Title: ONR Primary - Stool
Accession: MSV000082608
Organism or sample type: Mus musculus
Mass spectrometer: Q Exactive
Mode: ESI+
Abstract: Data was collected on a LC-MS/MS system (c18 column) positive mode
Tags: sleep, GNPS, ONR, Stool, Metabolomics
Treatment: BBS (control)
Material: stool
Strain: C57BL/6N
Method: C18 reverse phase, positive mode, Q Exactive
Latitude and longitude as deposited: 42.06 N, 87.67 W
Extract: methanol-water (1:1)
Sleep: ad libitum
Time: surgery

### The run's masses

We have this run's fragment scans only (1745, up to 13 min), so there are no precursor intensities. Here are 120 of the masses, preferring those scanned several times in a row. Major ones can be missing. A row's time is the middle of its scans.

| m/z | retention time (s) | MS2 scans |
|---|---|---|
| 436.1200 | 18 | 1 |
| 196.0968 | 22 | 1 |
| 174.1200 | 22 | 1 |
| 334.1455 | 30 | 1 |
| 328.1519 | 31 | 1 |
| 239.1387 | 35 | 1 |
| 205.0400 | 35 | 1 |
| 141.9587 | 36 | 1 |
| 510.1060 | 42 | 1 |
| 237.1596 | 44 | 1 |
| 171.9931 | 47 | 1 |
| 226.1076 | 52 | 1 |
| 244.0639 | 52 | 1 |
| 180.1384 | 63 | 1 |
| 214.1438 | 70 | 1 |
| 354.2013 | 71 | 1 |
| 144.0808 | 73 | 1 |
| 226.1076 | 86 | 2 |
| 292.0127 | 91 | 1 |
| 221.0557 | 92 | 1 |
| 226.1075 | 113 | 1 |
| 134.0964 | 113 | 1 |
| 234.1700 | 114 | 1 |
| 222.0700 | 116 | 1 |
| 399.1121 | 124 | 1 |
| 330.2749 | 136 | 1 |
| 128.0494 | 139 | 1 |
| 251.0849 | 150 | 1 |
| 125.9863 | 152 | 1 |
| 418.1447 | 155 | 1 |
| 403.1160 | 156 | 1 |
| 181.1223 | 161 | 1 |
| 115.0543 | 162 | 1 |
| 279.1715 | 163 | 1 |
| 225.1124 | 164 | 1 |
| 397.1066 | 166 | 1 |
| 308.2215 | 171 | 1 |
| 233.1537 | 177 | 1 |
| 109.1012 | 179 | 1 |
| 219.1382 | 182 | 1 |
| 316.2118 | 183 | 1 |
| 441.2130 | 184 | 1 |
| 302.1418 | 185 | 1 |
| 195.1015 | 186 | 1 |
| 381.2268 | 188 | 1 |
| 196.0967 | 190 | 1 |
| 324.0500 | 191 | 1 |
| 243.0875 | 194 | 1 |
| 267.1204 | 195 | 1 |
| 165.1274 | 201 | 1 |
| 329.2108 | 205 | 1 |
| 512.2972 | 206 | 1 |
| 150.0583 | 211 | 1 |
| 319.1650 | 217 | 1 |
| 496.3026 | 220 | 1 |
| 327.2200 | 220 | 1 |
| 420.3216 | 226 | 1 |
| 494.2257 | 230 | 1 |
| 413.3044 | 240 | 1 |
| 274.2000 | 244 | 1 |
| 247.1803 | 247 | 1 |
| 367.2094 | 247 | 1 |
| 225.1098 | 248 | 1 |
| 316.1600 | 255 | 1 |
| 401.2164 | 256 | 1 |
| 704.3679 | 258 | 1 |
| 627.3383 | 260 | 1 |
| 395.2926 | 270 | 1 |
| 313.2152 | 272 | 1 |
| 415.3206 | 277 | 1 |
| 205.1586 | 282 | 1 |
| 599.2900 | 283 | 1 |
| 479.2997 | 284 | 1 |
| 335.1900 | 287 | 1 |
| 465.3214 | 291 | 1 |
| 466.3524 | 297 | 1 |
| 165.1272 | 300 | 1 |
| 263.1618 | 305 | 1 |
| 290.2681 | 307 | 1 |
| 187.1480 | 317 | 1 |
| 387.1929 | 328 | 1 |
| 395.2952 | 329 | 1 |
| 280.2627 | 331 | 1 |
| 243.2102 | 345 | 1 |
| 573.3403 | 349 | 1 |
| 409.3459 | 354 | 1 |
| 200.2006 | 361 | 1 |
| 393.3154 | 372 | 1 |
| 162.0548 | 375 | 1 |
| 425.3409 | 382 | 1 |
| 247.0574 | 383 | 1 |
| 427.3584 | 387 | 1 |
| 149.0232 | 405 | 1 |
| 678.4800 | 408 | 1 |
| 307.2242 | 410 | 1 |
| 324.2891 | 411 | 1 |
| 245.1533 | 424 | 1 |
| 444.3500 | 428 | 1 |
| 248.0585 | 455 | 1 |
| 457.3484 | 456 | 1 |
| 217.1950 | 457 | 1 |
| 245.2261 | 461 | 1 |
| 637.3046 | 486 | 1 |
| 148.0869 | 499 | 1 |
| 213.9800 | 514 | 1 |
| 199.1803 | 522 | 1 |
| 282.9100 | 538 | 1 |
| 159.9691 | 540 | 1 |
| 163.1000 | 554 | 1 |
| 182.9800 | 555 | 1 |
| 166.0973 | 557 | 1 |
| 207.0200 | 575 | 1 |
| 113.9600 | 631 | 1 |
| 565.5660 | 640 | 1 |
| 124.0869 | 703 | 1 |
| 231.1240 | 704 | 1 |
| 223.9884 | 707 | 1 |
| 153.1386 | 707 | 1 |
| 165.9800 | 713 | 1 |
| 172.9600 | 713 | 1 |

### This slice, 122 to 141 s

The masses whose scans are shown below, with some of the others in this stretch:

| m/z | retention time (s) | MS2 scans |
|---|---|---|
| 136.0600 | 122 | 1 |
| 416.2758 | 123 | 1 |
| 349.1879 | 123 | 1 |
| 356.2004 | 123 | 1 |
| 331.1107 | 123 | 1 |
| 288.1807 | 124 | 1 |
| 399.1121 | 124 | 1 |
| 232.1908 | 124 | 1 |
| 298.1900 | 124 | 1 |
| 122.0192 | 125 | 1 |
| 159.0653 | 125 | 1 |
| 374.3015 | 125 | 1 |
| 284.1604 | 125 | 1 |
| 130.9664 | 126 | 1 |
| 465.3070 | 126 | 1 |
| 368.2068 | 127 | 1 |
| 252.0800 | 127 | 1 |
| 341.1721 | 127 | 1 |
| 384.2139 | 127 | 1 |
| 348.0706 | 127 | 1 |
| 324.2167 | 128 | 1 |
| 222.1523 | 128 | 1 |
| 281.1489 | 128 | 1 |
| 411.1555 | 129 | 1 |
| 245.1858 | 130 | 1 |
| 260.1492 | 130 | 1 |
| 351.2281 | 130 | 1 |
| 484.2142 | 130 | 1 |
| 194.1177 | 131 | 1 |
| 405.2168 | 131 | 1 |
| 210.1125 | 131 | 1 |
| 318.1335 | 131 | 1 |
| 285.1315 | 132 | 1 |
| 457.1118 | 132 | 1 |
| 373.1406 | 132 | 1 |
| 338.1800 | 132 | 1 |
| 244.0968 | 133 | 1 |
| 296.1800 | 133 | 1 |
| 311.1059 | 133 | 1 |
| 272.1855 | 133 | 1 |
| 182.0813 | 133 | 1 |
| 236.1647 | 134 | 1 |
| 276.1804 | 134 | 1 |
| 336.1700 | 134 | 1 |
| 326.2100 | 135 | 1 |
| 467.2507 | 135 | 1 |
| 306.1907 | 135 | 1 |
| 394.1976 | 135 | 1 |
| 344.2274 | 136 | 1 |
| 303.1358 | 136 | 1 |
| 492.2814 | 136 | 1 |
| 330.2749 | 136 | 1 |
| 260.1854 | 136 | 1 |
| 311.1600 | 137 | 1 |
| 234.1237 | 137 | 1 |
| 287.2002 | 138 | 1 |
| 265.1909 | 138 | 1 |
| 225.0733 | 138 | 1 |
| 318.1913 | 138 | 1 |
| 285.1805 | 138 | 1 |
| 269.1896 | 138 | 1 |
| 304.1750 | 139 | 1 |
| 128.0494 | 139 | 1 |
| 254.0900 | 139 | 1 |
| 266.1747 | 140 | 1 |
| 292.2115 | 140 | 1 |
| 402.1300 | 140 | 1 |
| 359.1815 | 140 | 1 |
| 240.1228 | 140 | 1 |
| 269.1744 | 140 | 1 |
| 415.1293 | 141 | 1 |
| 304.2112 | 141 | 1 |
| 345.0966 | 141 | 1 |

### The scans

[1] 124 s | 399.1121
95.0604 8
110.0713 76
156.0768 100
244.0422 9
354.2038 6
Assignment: Formula candidates: C19H19N4O4S+ 0.70. Top candidate: [M+H]+ of C19H18N4O4S. Under C19H19N4O4S+: peaks explained: 244.0422 C13H10NO2S+, 156.0768 C6H10N3O2+, 110.0713 C5H8N3+, 95.0604 C5H7N2+. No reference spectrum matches.

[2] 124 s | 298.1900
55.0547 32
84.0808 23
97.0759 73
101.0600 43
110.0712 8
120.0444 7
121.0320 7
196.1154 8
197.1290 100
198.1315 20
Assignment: Low-mass fragments fit 110.0712 C5H8N3+, 97.0759 C5H9N2+, 84.0808 C5H10N+, 55.0547 C4H7+. Possible markers: 84.0808 (lysine or pipecolate immonium). No formula scored well. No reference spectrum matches.

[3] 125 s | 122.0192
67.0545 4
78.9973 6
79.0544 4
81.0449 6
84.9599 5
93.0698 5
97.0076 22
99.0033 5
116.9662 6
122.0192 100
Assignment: No formula scored well. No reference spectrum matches.

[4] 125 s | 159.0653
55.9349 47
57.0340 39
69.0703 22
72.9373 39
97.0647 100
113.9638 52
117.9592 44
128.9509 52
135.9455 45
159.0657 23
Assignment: Low-mass fragments fit 97.0647 C6H9O+, 69.0703 C5H9+, 57.0340 C3H5O+. No formula scored well. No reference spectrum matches.

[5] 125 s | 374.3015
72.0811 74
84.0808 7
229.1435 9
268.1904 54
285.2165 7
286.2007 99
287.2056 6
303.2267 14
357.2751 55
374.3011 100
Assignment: Ion C19H40N3O4+, likely [M+H]+ of C19H39N3O4; structure open. (p = 0.80).
Structure candidates for C19H39N3O4 [M+H]+, most likely first: NCCCCNCCCNC(=O)CCCCCCCC(=O)OCCCO (in silico) 9%; NCCCCNCCCNC(=O)CC(O)CCCCCCCCC(=O)O (in silico) 4%; something else 87%
Peaks: 72.0811 = C4H10N+; 84.0808 = C5H10N+; 229.1435 = C12H21O4+ (C7H19N3 lost); 285.2165 = C15H29N2O3+ (C4H11NO lost); 286.2007 = C15H28NO4+ (C4H12N2 lost); 303.2267 = C15H31N2O4+ (C4H9N lost); 357.2751 = C19H37N2O4+ (NH3 lost); 374.3011 = C19H40N3O4+ precursor

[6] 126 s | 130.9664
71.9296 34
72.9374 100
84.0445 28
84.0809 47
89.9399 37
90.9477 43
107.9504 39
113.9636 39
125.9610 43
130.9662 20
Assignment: Likely inorganic or metal-containing ion. (p = 0.80)

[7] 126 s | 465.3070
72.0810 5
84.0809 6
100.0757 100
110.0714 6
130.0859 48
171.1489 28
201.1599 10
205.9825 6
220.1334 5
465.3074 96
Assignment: Best ion formula, uncertain: C24H41N4O5+. This scan alone may not settle the call. (p = 0.74).
Peaks: 72.0810 = C4H10N+; 84.0809 = C5H10N+; 100.0757 = C5H10NO+; 110.0714 = C5H8N3+; 130.0859 = C6H12NO2+; 171.1489 = C9H19N2O+; 201.1599 = C10H21N2O2+; 220.1334 = C13H18NO2+; 465.3074 = C24H41N4O5+ precursor

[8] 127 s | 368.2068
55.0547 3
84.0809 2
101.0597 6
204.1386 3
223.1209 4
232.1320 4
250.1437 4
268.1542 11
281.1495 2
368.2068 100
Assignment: Low-mass fragments fit 101.0597 C5H9O2+, 84.0809 C5H10N+, 55.0547 C4H7+. Possible markers: 84.0809 (lysine or pipecolate immonium). No formula scored well. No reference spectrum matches.

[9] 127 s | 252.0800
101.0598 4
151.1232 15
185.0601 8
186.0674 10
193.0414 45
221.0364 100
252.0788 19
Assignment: Best ion formula, uncertain: C13H15ClNO2+. (p = 0.63).
Peaks: 101.0598 = C5H9O2+ (C8H6ClN lost); 186.0674 = C9H13ClNO+ (C4H2O lost); 193.0414 = C11H10ClO+ (C2H5NO lost); 221.0364 = C12H10ClO2+ (CH5N lost); 252.0788 = C13H15ClNO2+ precursor

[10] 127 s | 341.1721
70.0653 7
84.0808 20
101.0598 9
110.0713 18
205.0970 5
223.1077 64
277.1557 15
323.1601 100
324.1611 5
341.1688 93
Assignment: Best ion formula, uncertain: C16H25N2O6+. This scan alone may not settle the call. (p = 0.79).
Structure candidates for C16H24N2O6 [M+H]+, most likely first: Miridesap, O=C(O)C1CCCN1C(=O)CCCCC(=O)N1CCCC1C(=O)O 41%; something else 59%
Peaks: 70.0653 = C4H8N+; 84.0808 = C5H10N+; 101.0598 = C5H9O2+; 205.0970 = C11H13N2O2+ (C5H12O4 lost); 223.1077 = C11H15N2O3+ (C5H10O3 lost); 277.1557 = C15H21N2O3+ (CH2O2 + H2O lost); 323.1601 = C16H23N2O5+ (H2O lost); 341.1688 = C16H25N2O6+ precursor

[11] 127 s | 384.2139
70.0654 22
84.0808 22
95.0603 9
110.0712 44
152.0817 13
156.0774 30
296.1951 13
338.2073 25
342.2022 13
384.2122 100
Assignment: Best ion formula, uncertain: C18H30N3O6+. This scan alone may not settle the call. (p = 0.61).
Peaks: 70.0654 = C4H8N+; 84.0808 = C5H10N+; 95.0603 = C5H7N2+; 110.0712 = C5H8N3+; 152.0817 = C7H10N3O+; 156.0774 = C6H10N3O2+; 338.2073 = C17H28N3O4+ (CH2O2 lost); 342.2022 = C16H28N3O5+ (C2H2O lost); 384.2122 = C18H30N3O6+ precursor

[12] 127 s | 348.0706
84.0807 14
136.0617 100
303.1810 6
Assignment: [M+H]+ of C10H14N5O7P, probably adenosine 5'-monophosphate, Nc1ncnc2c1ncn2C1OC(COP(=O)(O)O)C(O)C1O. (p = 0.78). Likely class: Purine nucleotides.
Structure candidates for C10H14N5O7P [M+H]+, most likely first: adenosine 5'-monophosphate, Nc1ncnc2c1ncn2C1OC(COP(=O)(O)O)C(O)C1O 78%; something else 22%
Peaks: 84.0807 = C5H10N+; 136.0617 = C5H6N5+ protonated adenine

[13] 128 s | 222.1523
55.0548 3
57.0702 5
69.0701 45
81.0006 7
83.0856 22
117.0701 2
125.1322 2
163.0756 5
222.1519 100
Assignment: Formula candidates: C10H24NO2S+ 0.58. Under C10H24NO2S+: fragments: 125.1322 C9H17+, 83.0856 C6H11+, 81.0006 CH5O2S+, 69.0701 C5H9+, 57.0702 C4H9+, 55.0548 C4H7+. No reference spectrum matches.

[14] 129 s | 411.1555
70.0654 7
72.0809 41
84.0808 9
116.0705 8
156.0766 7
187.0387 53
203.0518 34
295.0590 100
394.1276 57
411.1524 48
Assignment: Low-mass fragments fit 156.0766 C6H10N3O2+, 116.0705 C5H10NO2+, 84.0808 C5H10N+, 72.0809 C4H10N+, 70.0654 C4H8N+. Formula candidates: C14H27N4O8S+ 0.16. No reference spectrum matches.

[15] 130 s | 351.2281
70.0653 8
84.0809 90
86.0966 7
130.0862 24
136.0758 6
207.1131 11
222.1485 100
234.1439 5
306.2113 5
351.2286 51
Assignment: Formula candidates: C19H31N2O4+ 0.68. Top candidate: [M+H]+ of C19H30N2O4. Under C19H31N2O4+: assigned ions: 222.1485 C13H20NO2+, 207.1131 C11H15N2O2+, 136.0758 C8H10NO+, 130.0862 C6H12NO2+, 86.0966 C5H12N+, 84.0809 C5H10N+, 70.0653 C4H8N+. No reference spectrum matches.

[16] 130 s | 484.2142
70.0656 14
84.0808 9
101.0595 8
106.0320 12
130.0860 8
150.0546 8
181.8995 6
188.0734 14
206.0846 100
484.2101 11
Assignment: Formula candidates: C27H34NO5S+ 0.74. Top candidate: [M+H]+ of C27H33NO5S. Under C27H34NO5S+: fragment formulas: 206.0846 C8H16NO3S+, 188.0734 C8H14NO2S+, 150.0546 C8H8NO2+, 130.0860 C6H12NO2+, 106.0320 C3H8NOS+, 101.0595 C5H9O2+, 84.0808 C5H10N+, 70.0656 C4H8N+. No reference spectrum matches.

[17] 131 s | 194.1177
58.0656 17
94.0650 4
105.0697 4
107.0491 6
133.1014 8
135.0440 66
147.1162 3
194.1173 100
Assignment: Tentatively (4-carboxyphenyl)methyl-trimethylazanium, C[N+](C)(C)Cc1ccc(C(=O)O)cc1 or a related isomer (C11H16NO2, [M]+). (p = 0.52).
Structure candidates for C11H16NO2 [M]+, most likely first: (4-carboxyphenyl)methyl-trimethylazanium, C[N+](C)(C)Cc1ccc(C(=O)O)cc1 48%; (3-carboxyphenyl)methyl-trimethylazanium, C[N+](C)(C)Cc1cccc(C(=O)O)c1 6%; something else 46%
Peaks: 58.0656 = C3H8N+ (C8H8O2 lost); 94.0650 = C6H8N+ (C5H8O2 lost); 105.0697 = C8H9+ (C3H7NO2 lost); 107.0491 = C7H7O+ (C4H9NO lost); 133.1014 = C10H13+ (CH3NO2 lost); 135.0440 = C8H7O2+ (C3H9N lost); 194.1173 = C11H16NO2+ precursor

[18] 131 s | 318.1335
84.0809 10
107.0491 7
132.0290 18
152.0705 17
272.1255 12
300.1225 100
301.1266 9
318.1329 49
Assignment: Best ion formula, uncertain: C17H20NO5+. This scan alone may not settle the call. (p = 0.70).
Peaks: 84.0809 = C5H10N+; 107.0491 = C7H7O+; 132.0290 = C4H6NO4+ (C13H14O lost); 152.0705 = C8H10NO2+ (C9H10O3 lost); 300.1225 = C17H18NO4+ (H2O lost); 318.1329 = C17H20NO5+ precursor

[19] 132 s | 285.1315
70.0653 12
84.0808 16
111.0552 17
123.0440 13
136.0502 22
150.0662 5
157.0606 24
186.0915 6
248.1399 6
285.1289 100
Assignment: Low-mass fragments fit 123.0440 C7H7O2+, 111.0552 C5H7N2O+, 84.0808 C5H10N+, 70.0653 C4H8N+. Possible markers: 84.0808 (lysine or pipecolate immonium), 70.0653 (proline immonium). No formula scored well. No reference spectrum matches.

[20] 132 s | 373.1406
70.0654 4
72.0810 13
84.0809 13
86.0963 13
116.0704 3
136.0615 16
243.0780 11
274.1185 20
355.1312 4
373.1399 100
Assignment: Mass differences fit H2O to 355.1312. Low-mass fragments fit 136.0615 C5H6N5+, 116.0704 C5H10NO2+, 86.0963 C5H12N+, 84.0809 C5H10N+, 72.0810 C4H10N+, 70.0654 C4H8N+. Possible markers: 136.0615 (protonated adenine), 86.0963 (leucine or isoleucine immonium), 84.0809 (lysine or pipecolate immonium). Formula candidates: C20H17N6O2+ 0.37. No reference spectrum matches.

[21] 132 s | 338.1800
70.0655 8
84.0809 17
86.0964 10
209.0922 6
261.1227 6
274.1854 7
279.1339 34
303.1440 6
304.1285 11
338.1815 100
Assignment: Mass differences fit H2O + NH3 to 303.1440. Low-mass fragments fit 86.0964 C5H12N+, 84.0809 C5H10N+, 70.0655 C4H8N+. Possible markers: 86.0964 (leucine or isoleucine immonium), 84.0809 (lysine or pipecolate immonium), 70.0655 (proline immonium). No formula scored well. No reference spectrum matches.

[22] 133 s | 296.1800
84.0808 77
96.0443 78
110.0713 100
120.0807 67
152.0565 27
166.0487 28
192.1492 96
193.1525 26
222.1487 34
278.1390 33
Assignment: Low-mass fragments fit 120.0807 C8H10N+, 110.0713 C5H8N3+, 96.0443 C5H6NO+, 84.0808 C5H10N+. Possible markers: 120.0807 (phenylalanine immonium), 110.0713 (histidine immonium), 84.0808 (lysine or pipecolate immonium). No formula scored well. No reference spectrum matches.

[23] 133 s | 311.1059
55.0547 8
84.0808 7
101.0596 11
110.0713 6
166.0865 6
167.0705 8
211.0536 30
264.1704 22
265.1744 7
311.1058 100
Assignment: Low-mass fragments fit 166.0865 C9H12NO2+, 110.0713 C5H8N3+, 101.0596 C5H9O2+, 84.0808 C5H10N+, 55.0547 C4H7+. Possible markers: 110.0713 (histidine immonium), 84.0808 (lysine or pipecolate immonium). No formula scored well. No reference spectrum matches.

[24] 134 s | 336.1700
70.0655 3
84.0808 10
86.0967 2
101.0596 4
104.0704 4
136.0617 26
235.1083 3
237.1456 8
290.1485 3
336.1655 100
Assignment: Low-mass fragments fit 136.0617 C5H6N5+, 104.0704 C4H10NO2+, 101.0596 C5H9O2+, 86.0967 C5H12N+, 84.0808 C5H10N+, 70.0655 C4H8N+. Possible markers: 136.0617 (protonated adenine), 84.0808 (lysine or pipecolate immonium). No formula scored well. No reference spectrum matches.

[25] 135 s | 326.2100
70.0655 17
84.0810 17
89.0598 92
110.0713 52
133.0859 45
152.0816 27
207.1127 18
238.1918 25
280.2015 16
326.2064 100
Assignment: Formula candidates: C13H32N3O4S+ 0.67. Top candidate: [M+H]+ of C13H31N3O4S. Under C13H32N3O4S+: fragments: 238.1918 C13H24N3O+, 152.0816 C7H10N3O+, 133.0859 C6H13O3+, 110.0713 C5H8N3+, 89.0598 C4H9O2+, 84.0810 C5H10N+, 70.0655 C4H8N+. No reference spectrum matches.

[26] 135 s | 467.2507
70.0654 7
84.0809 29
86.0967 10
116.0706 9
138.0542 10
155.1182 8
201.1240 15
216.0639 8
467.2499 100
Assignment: Best ion formula, uncertain: C22H35N4O7+. This scan alone may not settle the call. (p = 0.72).
Peaks: 70.0654 = C4H8N+; 84.0809 = C5H10N+; 86.0967 = C5H12N+; 116.0706 = C5H10NO2+; 138.0542 = C7H8NO2+; 155.1182 = C8H15N2O+; 201.1240 = C9H17N2O3+; 216.0639 = C10H8N4O2+•; 467.2499 = C22H35N4O7+ precursor

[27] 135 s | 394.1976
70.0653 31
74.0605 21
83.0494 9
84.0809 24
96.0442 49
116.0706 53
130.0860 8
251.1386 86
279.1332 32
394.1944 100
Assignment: Low-mass fragments fit 130.0860 C6H12NO2+, 116.0706 C5H10NO2+, 96.0442 C5H6NO+, 84.0809 C5H10N+, 83.0494 C5H7O+, 74.0605 C3H8NO+, 70.0653 C4H8N+. Possible markers: 84.0809 (lysine or pipecolate immonium), 70.0653 (proline immonium). Formula candidates: C19H28N3O6+ 0.37. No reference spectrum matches.

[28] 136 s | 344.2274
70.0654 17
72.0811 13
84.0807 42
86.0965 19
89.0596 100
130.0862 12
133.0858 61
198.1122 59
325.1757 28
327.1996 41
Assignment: Best ion formula, uncertain: C14H34NO8+. (p = 0.83).
Peaks: 89.0596 = C4H9O2+; 133.0858 = C6H13O3+

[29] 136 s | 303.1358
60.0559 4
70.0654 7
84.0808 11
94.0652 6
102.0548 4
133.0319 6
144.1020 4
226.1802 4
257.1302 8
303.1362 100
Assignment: Mass differences fit CH2O2 to 257.1302. Low-mass fragments fit 144.1020 C7H14NO2+, 102.0548 C4H8NO2+, 94.0652 C6H8N+, 84.0808 C5H10N+, 70.0654 C4H8N+. Possible markers: 84.0808 (lysine or pipecolate immonium), 70.0654 (proline immonium). No formula scored well. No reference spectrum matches.

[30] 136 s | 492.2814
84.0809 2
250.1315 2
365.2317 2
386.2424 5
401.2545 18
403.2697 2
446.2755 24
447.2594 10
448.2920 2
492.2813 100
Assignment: Ion C24H38N5O6+, likely [M+H]+ of C24H37N5O6; structure open. (p = 0.74).
Structure candidates for C24H37N5O6 [M+H]+, most likely first: O=COCN1CCCN2CCN(CC(=O)O)CCCN(CC1)CC(Cc1ccc([N+](=O)[O-])cc1)C2 35%; something else 65%
Peaks: 84.0809 = C5H10N+; 365.2317 = C21H33O5+ (C3H5N5O lost); 386.2424 = C22H32N3O3+ (C2H6N2O3 lost); 401.2545 = C22H33N4O3+ (C2H5NO3 lost); 403.2697 = C22H35N4O3+ (C2H3NO3 lost); 446.2755 = C23H36N5O4+ (CH2O2 lost); 447.2594 = C23H35N4O5+ (CH3NO lost); 448.2920 = C23H38N5O4+ (CO2 lost); 492.2813 = C24H38N5O6+ precursor

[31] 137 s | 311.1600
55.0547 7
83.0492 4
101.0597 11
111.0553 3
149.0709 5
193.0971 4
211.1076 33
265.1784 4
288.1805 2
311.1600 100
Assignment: Low-mass fragments fit 111.0553 C5H7N2O+, 101.0597 C5H9O2+, 83.0492 C5H7O+, 55.0547 C4H7+. Formula candidates: C15H23N2O5+ 0.38. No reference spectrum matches.

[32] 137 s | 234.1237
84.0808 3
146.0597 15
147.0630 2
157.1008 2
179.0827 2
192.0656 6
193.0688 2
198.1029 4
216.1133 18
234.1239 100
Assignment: Best ion formula, uncertain: C12H16N3O2+. (p = 0.51).
Peaks: 84.0808 = C5H10N+ (C7H6N2O2 lost); 146.0597 = C9H8NO+ (C3H8N2O lost); 198.1029 = C12H12N3+ (2 H2O lost); 216.1133 = C12H14N3O+ (H2O lost); 234.1239 = C12H16N3O2+ precursor

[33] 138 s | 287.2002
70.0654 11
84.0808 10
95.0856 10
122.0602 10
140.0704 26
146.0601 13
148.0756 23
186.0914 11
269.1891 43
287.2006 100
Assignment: Mass differences fit H2O to 269.1891. Low-mass fragments fit 95.0856 C7H11+, 84.0808 C5H10N+, 70.0654 C4H8N+. Possible markers: 84.0808 (lysine or pipecolate immonium), 70.0654 (proline immonium). No formula scored well. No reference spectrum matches.

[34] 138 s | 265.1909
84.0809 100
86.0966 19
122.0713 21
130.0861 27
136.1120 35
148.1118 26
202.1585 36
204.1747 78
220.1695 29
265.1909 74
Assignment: Best ion formula, uncertain: C15H25N2O2+. (p = 0.79).
Peaks: 84.0809 = C5H10N+ (C10H15NO2 lost); 86.0966 = C5H12N+ (C10H13NO2 lost); 130.0861 = C6H12NO2+ (C9H13N lost); 136.1120 = C9H14N+ (C6H11NO2 lost); 148.1118 = C10H14N+ (C5H11NO2 lost); 202.1585 = C14H20N+ (CH5NO2 lost); 204.1747 = C14H22N+ (CH3NO2 lost); 220.1695 = C14H22NO+ (CH3NO lost); 265.1909 = C15H25N2O2+ precursor

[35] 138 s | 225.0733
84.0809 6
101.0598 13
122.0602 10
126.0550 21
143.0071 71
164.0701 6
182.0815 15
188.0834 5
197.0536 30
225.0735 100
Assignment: Best ion formula, uncertain: C9H14NaO5+. Another ion of the same compound would help confirm this.

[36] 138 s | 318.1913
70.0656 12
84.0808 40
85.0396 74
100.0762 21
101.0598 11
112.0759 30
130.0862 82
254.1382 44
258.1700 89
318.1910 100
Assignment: A weak lead: CAR 8:1;O2, C15H27NO6, [M+H]+. This scan alone may not settle the call. (p = 0.56).
Peaks: 70.0656 = C4H8N+; 84.0808 = C5H10N+; 100.0762 = C5H10NO+; 101.0598 = C5H9O2+; 112.0759 = C6H10NO+; 130.0862 = C6H12NO2+ (C9H16O4 lost); 254.1382 = C13H20NO4+; 258.1700 = C13H24NO4+ (C2H4O2 lost); 318.1910 = C15H28NO6+ precursor

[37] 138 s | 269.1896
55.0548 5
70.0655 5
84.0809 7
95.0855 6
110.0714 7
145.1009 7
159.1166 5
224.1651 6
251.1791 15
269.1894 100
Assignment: Mass differences fit H2O to 251.1791. Low-mass fragments fit 159.1166 C12H15+, 145.1009 C11H13+, 95.0855 C7H11+, 55.0548 C4H7+. No formula scored well. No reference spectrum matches.

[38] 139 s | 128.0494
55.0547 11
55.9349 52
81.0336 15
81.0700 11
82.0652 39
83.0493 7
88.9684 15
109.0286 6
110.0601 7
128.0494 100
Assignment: Ion formula C9H6N+; adduct and structure open. Another ion of the same compound would help confirm this.

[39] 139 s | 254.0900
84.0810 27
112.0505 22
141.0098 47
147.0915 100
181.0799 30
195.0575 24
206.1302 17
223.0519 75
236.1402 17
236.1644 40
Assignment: Low-mass fragments fit 147.0915 C9H11N2+, 112.0505 C4H6N3O+, 84.0810 C5H10N+. Possible markers: 84.0810 (lysine or pipecolate immonium). No formula scored well. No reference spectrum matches.

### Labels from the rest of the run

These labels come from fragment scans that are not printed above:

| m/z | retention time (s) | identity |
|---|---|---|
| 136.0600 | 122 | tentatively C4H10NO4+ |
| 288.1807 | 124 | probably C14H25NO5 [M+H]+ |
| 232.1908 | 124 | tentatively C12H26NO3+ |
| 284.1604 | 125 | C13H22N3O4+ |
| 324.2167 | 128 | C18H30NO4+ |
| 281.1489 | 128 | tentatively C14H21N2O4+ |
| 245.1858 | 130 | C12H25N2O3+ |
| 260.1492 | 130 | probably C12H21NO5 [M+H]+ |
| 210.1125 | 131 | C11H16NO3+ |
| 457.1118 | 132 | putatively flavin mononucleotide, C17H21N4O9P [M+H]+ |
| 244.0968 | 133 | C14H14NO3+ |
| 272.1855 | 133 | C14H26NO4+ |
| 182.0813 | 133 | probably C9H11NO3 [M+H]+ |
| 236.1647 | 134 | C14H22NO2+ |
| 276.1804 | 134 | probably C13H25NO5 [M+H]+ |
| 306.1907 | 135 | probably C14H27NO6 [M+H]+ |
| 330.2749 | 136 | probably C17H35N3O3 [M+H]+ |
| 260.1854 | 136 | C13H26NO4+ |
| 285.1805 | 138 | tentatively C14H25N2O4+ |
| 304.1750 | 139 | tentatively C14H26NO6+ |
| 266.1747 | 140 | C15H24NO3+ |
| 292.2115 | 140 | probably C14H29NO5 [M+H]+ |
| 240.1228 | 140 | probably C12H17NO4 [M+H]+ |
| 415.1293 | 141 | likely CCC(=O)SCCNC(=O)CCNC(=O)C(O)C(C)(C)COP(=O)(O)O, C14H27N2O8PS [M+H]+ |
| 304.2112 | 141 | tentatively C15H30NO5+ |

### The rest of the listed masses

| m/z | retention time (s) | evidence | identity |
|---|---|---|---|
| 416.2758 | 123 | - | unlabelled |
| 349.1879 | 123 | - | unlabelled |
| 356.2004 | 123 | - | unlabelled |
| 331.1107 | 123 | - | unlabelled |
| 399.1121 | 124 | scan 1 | unlabelled |
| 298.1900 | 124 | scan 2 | unlabelled |
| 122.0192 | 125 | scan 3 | unlabelled |
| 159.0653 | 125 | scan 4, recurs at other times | unlabelled (perhaps background, or a peak's tail) |
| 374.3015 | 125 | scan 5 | probably C19H39N3O4 [M+H]+ |
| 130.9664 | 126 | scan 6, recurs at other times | probably an inorganic or metal-containing ion (perhaps background, or a peak's tail) |
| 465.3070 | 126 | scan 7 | tentatively C24H41N4O5+ |
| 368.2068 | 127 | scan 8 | unlabelled |
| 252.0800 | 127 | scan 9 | tentatively C13H15ClNO2+ |
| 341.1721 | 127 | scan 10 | tentatively C16H25N2O6+ |
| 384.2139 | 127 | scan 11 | tentatively C18H30N3O6+ |
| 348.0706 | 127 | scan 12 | likely adenosine 5'-monophosphate, C10H14N5O7P [M+H]+ |
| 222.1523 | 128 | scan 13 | unlabelled |
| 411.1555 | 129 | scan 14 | unlabelled |
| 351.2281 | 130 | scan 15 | unlabelled |
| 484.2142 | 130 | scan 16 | unlabelled |
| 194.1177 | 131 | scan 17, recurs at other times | tentatively (4-carboxyphenyl)methyl-trimethylazanium or an isomer, C11H16NO2 [M]+, usually a lab contaminant (perhaps background, or a peak's tail) |
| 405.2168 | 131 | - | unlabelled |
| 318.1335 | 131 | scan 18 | tentatively C17H20NO5+ |
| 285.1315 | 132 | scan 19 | unlabelled |
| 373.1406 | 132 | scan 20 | unlabelled |
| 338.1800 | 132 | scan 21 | unlabelled |
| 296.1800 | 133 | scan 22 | unlabelled |
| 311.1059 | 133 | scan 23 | unlabelled |
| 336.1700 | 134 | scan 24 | unlabelled |
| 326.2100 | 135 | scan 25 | unlabelled |
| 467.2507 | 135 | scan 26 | tentatively C22H35N4O7+ |
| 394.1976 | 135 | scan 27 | unlabelled |
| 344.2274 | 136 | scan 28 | tentatively C14H34NO8+ |
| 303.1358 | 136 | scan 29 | unlabelled |
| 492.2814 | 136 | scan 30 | probably C24H37N5O6 [M+H]+ |
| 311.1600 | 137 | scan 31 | unlabelled |
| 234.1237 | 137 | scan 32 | tentatively C12H16N3O2+ |
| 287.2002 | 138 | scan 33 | unlabelled |
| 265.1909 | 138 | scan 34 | tentatively C15H25N2O2+ |
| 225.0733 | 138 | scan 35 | tentatively C9H14NaO5+ |
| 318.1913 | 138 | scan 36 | tentatively CAR 8:1;O2, C15H27NO6 [M+H]+ |
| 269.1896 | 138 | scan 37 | unlabelled |
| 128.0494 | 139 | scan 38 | probably C9H6N+ |
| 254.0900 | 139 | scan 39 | unlabelled |
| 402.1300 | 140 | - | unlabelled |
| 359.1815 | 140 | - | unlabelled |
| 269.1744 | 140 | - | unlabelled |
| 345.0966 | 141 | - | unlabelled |